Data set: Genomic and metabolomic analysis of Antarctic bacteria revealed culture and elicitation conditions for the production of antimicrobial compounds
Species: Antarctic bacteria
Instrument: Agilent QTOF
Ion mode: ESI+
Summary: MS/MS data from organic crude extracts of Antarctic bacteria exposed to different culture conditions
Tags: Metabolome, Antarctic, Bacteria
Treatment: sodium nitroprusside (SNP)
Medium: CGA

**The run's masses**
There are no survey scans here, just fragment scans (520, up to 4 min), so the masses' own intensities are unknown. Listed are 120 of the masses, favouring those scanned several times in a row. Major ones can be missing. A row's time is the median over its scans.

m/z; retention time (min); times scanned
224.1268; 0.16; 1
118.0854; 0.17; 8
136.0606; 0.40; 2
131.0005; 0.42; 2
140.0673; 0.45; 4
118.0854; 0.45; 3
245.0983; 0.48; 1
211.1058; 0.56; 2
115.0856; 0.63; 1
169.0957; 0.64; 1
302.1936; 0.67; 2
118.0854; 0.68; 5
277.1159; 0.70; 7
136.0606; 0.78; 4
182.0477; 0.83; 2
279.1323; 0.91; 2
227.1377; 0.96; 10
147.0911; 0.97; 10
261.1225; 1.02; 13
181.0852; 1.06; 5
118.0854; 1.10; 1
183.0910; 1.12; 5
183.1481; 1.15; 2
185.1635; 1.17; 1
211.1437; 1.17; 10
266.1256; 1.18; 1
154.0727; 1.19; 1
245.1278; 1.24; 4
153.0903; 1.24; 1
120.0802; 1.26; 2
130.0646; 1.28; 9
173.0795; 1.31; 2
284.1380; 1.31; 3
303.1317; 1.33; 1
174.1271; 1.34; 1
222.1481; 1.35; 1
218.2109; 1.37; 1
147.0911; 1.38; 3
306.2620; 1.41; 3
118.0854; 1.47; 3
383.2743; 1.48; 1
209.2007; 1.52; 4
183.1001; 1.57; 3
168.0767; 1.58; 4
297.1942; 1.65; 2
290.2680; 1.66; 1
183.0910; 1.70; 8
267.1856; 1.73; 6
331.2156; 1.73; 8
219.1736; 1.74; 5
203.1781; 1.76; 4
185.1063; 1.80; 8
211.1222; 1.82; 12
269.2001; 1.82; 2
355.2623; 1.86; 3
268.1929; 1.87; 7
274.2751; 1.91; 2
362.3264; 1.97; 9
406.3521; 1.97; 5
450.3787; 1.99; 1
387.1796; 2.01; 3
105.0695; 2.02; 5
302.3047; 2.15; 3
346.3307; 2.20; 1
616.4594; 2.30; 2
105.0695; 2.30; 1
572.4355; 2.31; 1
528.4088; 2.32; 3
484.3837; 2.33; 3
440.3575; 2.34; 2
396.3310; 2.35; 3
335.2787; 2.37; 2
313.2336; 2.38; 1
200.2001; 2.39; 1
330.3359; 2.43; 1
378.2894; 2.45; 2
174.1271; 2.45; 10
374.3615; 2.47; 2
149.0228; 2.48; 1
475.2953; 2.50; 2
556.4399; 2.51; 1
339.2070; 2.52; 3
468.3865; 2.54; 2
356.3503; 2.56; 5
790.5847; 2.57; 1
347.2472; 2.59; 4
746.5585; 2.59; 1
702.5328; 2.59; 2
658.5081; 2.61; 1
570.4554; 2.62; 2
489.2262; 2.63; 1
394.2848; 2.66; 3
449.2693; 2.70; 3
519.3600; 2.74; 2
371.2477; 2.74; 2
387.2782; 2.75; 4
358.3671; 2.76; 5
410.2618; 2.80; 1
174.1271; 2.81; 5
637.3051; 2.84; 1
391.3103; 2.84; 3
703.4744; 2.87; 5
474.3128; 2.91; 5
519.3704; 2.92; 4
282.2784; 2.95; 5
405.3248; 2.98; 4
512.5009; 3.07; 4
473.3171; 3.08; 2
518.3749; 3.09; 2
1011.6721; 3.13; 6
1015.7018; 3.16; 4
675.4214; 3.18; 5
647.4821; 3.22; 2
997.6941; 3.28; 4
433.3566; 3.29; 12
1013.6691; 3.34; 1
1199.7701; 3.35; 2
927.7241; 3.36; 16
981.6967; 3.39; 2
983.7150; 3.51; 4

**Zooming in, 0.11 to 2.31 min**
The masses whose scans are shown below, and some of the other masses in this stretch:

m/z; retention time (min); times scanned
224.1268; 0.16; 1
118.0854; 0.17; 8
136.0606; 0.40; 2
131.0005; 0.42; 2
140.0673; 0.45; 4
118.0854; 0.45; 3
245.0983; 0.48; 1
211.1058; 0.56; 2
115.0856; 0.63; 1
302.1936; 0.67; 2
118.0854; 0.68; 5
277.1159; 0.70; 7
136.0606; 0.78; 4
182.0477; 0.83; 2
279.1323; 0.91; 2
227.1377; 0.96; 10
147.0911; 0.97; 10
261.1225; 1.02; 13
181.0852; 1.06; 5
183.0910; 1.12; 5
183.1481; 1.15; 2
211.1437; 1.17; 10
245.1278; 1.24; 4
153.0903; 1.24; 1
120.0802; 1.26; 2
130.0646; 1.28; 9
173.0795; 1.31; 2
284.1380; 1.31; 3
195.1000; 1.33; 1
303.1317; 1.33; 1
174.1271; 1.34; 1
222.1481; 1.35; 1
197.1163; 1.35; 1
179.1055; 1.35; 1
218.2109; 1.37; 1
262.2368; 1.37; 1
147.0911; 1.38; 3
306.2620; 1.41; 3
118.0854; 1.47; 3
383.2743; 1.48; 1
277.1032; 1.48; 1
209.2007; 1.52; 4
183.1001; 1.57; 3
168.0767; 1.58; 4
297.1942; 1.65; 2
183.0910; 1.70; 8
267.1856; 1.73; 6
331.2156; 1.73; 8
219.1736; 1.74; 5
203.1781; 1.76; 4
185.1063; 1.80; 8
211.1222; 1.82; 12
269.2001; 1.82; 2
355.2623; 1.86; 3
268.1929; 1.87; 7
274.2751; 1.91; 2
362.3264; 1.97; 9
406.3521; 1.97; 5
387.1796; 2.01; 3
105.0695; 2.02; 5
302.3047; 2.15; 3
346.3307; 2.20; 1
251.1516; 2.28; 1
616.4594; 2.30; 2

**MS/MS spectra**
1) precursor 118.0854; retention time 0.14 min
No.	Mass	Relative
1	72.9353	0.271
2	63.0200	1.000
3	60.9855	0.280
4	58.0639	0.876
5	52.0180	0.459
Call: Ion formula C5H12NO2+; adduct and structure open. Much of the strong signal is not assigned to this ion.

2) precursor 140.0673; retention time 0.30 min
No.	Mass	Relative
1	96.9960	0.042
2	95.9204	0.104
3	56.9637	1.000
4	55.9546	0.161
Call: Ion formula C5H11NNaO2+; adduct and structure open. This ion alone may not settle the call. Much of the strong signal is not assigned to this ion.

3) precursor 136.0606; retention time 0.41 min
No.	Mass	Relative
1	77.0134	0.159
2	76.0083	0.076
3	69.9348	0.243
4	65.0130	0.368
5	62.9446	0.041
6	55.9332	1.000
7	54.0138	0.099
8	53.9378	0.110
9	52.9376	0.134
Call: Best ion formula, uncertain: C5H6N5+. Much of the strong signal is not assigned to this ion.

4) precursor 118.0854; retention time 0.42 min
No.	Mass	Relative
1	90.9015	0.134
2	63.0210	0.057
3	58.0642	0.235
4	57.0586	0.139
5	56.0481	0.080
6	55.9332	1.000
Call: Likely inorganic or metal-containing ion. (p = 0.80)

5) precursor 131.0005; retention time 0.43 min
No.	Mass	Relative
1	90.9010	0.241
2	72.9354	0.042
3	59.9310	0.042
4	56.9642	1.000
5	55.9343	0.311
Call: Likely inorganic or metal-containing ion. (p = 0.80)

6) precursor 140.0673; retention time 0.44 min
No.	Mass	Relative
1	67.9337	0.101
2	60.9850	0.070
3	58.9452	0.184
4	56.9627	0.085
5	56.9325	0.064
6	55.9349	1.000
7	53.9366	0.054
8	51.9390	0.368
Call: Ion formula C5H11NNaO2+; adduct and structure open. This ion alone may not settle the call. Much of the strong signal is not assigned to this ion.

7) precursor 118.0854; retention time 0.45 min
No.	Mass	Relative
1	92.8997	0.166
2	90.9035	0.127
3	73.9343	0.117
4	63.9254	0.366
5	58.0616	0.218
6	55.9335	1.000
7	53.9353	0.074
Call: Ion formula C5H12NO2+; adduct and structure open. This scan alone may not settle the call. Much of the strong signal is not assigned to this ion.

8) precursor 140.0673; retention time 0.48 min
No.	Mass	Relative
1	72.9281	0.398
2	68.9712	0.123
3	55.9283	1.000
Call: Ion formula C5H11NNaO2+; adduct and structure open. This ion alone may not settle the call. Much of the strong signal is not assigned to this ion.

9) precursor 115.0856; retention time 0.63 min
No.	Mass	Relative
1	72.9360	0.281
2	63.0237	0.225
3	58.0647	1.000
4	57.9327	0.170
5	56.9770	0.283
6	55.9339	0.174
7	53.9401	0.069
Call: Tentatively 1,3-Dimethyl-2-imidazolidinone, CN1CCN(C)C1=O (C5H10N2O, [M+H]+). (p = 0.52).
Annotated peaks:
  63.0237 C5H3+
  58.0647 C3H8N+
Ranked candidates for C5H10N2O [M+H]+:
  1,3-Dimethyl-2-imidazolidinone, CN1CCN(C)C1=O, p=52%
  not listed, p=48%

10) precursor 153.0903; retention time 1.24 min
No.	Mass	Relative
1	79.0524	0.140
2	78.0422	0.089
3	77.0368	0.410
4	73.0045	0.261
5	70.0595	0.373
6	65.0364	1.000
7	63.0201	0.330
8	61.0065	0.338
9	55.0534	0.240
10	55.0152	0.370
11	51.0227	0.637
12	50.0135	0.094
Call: C9H13O2+; most likely C9H12O2 as [M+H]+. No structure assigned. Much of the strong signal is not assigned to this ion.

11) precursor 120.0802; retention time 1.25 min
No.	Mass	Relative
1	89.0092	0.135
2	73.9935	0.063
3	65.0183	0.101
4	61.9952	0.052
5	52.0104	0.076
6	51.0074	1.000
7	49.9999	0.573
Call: Ion formula C8H10N+; adduct and structure open. This scan alone may not settle the call. Much of the strong signal is not assigned to this ion.

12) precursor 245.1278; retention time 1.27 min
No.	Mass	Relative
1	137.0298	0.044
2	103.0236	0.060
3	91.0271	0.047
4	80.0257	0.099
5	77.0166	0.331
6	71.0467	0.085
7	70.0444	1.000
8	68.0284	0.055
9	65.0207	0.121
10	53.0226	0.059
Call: Best ion formula, uncertain: C14H17N2O2+. This scan alone may not settle the call. Much of the strong signal is not assigned to this ion.

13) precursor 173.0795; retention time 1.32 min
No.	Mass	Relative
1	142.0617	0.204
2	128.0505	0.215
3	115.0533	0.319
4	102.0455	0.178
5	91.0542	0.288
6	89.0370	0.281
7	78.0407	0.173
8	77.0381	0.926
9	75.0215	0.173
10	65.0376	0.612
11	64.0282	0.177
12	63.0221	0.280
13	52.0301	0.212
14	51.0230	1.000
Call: C8H13O4+; most likely C8H12O4 as [M+H]+. No structure assigned. This scan alone may not settle the call. (p = 0.80).
Annotated peaks:
  91.0542 C7H7+
  89.0370 C7H5+
  77.0381 C6H5+
  65.0376 C5H5+
  63.0221 C5H3+
  51.0230 C4H3+
Ranked candidates for C8H12O4 [M+H]+:
  1,4-Cyclohexanedicarboxylic acid, O=C(O)C1CCC(C(=O)O)CC1, p=19%
  O=C1CC2C(CC(O)C2CO)O1, p=4%
  not listed, p=77%

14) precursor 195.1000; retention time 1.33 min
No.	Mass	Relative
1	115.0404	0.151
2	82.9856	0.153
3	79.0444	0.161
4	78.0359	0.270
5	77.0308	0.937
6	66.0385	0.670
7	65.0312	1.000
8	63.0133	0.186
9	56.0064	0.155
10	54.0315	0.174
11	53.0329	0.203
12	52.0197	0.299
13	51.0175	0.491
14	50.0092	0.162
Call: Ion formula C11H15O3+; adduct and structure open. This scan alone may not settle the call. Much of the strong signal is not assigned to this ion.

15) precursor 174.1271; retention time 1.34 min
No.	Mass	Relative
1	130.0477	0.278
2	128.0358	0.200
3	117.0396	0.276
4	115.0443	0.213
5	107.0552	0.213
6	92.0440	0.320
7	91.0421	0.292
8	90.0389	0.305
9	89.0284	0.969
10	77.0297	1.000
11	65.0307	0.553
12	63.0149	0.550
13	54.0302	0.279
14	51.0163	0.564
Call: Best ion formula, uncertain: C12H16N+. Much of the strong signal is not assigned to this ion.

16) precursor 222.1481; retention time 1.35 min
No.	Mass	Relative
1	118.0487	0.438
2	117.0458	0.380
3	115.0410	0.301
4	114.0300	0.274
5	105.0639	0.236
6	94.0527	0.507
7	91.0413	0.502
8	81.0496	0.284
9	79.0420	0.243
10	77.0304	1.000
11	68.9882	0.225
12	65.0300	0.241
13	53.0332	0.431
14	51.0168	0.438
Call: Ion formula C13H20NO2+; adduct and structure open. This scan alone may not settle the call. Much of the strong signal is not assigned to this ion.

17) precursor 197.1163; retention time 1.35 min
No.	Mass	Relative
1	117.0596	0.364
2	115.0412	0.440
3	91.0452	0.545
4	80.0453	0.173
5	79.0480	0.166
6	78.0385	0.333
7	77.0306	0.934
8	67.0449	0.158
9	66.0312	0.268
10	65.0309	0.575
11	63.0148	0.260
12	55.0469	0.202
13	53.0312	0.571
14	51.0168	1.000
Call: Ion formula C11H17O3+; adduct and structure open. This scan alone may not settle the call. Much of the strong signal is not assigned to this ion.

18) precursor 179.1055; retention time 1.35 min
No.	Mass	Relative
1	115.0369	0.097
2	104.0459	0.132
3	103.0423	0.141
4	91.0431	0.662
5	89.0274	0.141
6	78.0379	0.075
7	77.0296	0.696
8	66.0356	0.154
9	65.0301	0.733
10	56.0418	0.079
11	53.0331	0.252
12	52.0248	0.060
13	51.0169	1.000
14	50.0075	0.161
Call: Best ion formula, uncertain: C11H15O2+. This scan alone may not settle the call. Much of the strong signal is not assigned to this ion.

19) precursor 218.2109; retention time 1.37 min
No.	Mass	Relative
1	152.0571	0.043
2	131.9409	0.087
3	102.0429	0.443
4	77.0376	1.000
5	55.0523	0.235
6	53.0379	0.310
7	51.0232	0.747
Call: Best ion formula, uncertain: C12H28NO2+. This scan alone may not settle the call.

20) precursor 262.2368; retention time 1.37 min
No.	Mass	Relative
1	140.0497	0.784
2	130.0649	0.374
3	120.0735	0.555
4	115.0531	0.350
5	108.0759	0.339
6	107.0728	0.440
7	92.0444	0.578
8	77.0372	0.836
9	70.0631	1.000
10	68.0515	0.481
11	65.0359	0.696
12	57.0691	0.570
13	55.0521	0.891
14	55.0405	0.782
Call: Ion formula C14H32NO3+; adduct and structure open. This scan alone may not settle the call.

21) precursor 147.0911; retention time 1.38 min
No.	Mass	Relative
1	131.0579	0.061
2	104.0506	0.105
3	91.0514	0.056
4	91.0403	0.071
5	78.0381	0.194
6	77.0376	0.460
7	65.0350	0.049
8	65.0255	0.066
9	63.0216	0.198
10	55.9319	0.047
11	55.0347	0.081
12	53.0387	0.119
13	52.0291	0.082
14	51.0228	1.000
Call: Likely Dimethylbenzimidazole, Cc1cc2nc[nH]c2cc1C (C9H10N2, [M+H]+). (p = 0.71).
Annotated peaks:
  104.0506 C7H6N+
  77.0376 C6H5+ phenyl
  63.0216 C5H3+
  53.0387 C4H5+
  51.0228 C4H3+
Ranked candidates for C9H10N2 [M+H]+:
  Dimethylbenzimidazole, Cc1cc2nc[nH]c2cc1C, p=71%
  not listed, p=29%

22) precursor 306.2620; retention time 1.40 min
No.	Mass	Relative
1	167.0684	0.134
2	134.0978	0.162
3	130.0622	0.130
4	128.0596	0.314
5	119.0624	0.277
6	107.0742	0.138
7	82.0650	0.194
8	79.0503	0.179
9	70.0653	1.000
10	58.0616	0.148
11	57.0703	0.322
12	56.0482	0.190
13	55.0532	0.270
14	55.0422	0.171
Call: Best ion formula, uncertain: C16H36NO4+. (p = 0.63).
Annotated peaks:
  82.0650 C5H8N+
  70.0653 C4H8N+
  57.0703 C4H9+
  56.0482 C3H6N+
  55.0532 C4H7+

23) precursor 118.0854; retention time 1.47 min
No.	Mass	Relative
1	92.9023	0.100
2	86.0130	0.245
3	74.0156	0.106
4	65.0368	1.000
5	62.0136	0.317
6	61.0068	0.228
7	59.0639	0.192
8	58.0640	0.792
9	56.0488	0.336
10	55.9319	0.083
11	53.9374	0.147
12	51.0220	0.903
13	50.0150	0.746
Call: Best ion formula, uncertain: C5H12NO2+. (p = 0.67).
Annotated peaks:
  65.0368 C5H5+
  58.0640 C3H8N+
  56.0488 C3H6N+
  51.0220 C4H3+

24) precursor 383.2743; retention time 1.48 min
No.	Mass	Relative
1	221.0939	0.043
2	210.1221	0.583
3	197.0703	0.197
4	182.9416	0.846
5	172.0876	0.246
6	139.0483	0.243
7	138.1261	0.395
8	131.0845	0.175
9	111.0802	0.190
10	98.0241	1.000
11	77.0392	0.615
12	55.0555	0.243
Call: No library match. No formula scored well. Low-mass fragments fit 98.0241 C4H4NO2+, 77.0392 C6H5+, 55.0555 C4H7+.

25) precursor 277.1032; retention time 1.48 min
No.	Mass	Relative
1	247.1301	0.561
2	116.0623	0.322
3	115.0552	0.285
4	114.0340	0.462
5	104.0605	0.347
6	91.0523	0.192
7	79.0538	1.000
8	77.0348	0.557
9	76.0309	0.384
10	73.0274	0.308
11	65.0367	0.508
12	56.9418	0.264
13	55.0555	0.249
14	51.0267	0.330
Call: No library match. No formula scored well. Low-mass fragments fit 73.0274 C3H5O2+, 55.0555 C4H7+.

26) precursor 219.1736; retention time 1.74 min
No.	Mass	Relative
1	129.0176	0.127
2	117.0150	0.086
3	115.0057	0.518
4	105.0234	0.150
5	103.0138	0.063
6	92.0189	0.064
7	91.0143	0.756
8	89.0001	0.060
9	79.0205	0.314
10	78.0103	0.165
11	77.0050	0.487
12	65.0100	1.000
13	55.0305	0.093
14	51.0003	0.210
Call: Ion formula C15H23O+; adduct and structure open. This scan alone may not settle the call. Much of the strong signal is not assigned to this ion.

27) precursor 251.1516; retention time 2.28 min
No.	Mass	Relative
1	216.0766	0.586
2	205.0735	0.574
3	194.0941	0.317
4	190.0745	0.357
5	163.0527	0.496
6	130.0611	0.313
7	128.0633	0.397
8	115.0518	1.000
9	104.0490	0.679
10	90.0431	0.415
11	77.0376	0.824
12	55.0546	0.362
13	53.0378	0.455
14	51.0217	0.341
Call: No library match. No formula scored well. Low-mass fragments fit 55.0546 C4H7+.

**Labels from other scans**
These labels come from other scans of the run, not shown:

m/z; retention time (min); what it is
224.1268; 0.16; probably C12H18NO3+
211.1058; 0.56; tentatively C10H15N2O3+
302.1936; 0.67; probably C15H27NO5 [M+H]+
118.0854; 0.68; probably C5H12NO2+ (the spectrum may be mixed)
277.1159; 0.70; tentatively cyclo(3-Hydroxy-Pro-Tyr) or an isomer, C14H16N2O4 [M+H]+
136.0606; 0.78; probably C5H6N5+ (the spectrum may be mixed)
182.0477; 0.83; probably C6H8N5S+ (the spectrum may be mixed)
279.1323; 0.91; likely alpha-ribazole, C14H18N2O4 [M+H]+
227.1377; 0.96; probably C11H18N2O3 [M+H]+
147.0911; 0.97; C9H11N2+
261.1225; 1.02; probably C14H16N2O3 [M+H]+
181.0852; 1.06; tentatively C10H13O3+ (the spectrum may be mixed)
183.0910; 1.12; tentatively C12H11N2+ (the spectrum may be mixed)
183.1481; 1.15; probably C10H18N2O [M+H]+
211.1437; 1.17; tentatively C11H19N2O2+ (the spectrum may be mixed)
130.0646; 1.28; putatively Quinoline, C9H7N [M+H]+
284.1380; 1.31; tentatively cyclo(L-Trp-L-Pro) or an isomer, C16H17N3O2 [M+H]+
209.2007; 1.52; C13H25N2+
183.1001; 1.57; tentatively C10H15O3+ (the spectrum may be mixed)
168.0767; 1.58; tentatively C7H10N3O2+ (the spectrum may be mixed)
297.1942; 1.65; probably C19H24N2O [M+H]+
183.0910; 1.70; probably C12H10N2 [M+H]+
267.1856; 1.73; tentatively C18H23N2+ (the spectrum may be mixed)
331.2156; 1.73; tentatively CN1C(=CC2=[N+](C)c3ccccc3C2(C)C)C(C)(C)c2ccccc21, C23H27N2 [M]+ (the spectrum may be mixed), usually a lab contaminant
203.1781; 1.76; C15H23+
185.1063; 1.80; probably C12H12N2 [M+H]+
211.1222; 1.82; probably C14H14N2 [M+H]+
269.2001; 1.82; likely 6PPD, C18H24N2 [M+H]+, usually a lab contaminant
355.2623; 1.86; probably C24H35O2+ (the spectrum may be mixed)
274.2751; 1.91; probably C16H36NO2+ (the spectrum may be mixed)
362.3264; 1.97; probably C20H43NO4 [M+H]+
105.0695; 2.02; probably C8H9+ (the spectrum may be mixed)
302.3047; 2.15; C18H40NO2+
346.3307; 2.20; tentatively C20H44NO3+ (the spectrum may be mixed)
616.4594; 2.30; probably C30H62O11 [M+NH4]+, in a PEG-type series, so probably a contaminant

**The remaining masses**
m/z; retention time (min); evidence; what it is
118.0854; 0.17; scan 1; probably C5H12NO2+ (the spectrum may be mixed)
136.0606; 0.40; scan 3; tentatively C5H6N5+ (the spectrum may be mixed)
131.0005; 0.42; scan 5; probably an inorganic or metal-containing ion
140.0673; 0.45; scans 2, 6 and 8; probably C5H11NNaO2+ (the spectrum may be mixed)
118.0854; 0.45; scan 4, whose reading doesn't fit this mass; unknown
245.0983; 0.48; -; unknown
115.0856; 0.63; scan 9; tentatively 1,3-Dimethyl-2-imidazolidinone, C5H10N2O [M+H]+
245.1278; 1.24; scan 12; tentatively C14H17N2O2+ (the spectrum may be mixed)
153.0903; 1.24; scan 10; probably C9H12O2 [M+H]+ (the spectrum may be mixed)
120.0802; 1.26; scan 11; probably C8H10N+ (the spectrum may be mixed)
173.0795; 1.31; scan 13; probably C8H12O4 [M+H]+
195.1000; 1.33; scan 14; probably C11H15O3+ (the spectrum may be mixed)
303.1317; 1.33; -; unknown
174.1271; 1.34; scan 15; tentatively C12H16N+ (the spectrum may be mixed)
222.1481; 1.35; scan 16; probably C13H20NO2+ (the spectrum may be mixed)
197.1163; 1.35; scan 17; probably C11H17O3+ (the spectrum may be mixed)
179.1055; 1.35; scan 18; tentatively C11H15O2+ (the spectrum may be mixed)
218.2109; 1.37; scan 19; tentatively C12H28NO2+
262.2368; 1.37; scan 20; probably C14H32NO3+
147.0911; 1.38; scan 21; likely Dimethylbenzimidazole, C9H10N2 [M+H]+
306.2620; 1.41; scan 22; tentatively C16H36NO4+
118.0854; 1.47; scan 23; tentatively C5H12NO2+
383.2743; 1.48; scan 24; unknown
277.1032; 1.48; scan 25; unknown
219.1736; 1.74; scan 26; probably C15H23O+ (the spectrum may be mixed)
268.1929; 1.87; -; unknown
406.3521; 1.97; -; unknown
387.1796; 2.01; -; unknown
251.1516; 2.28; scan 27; unknown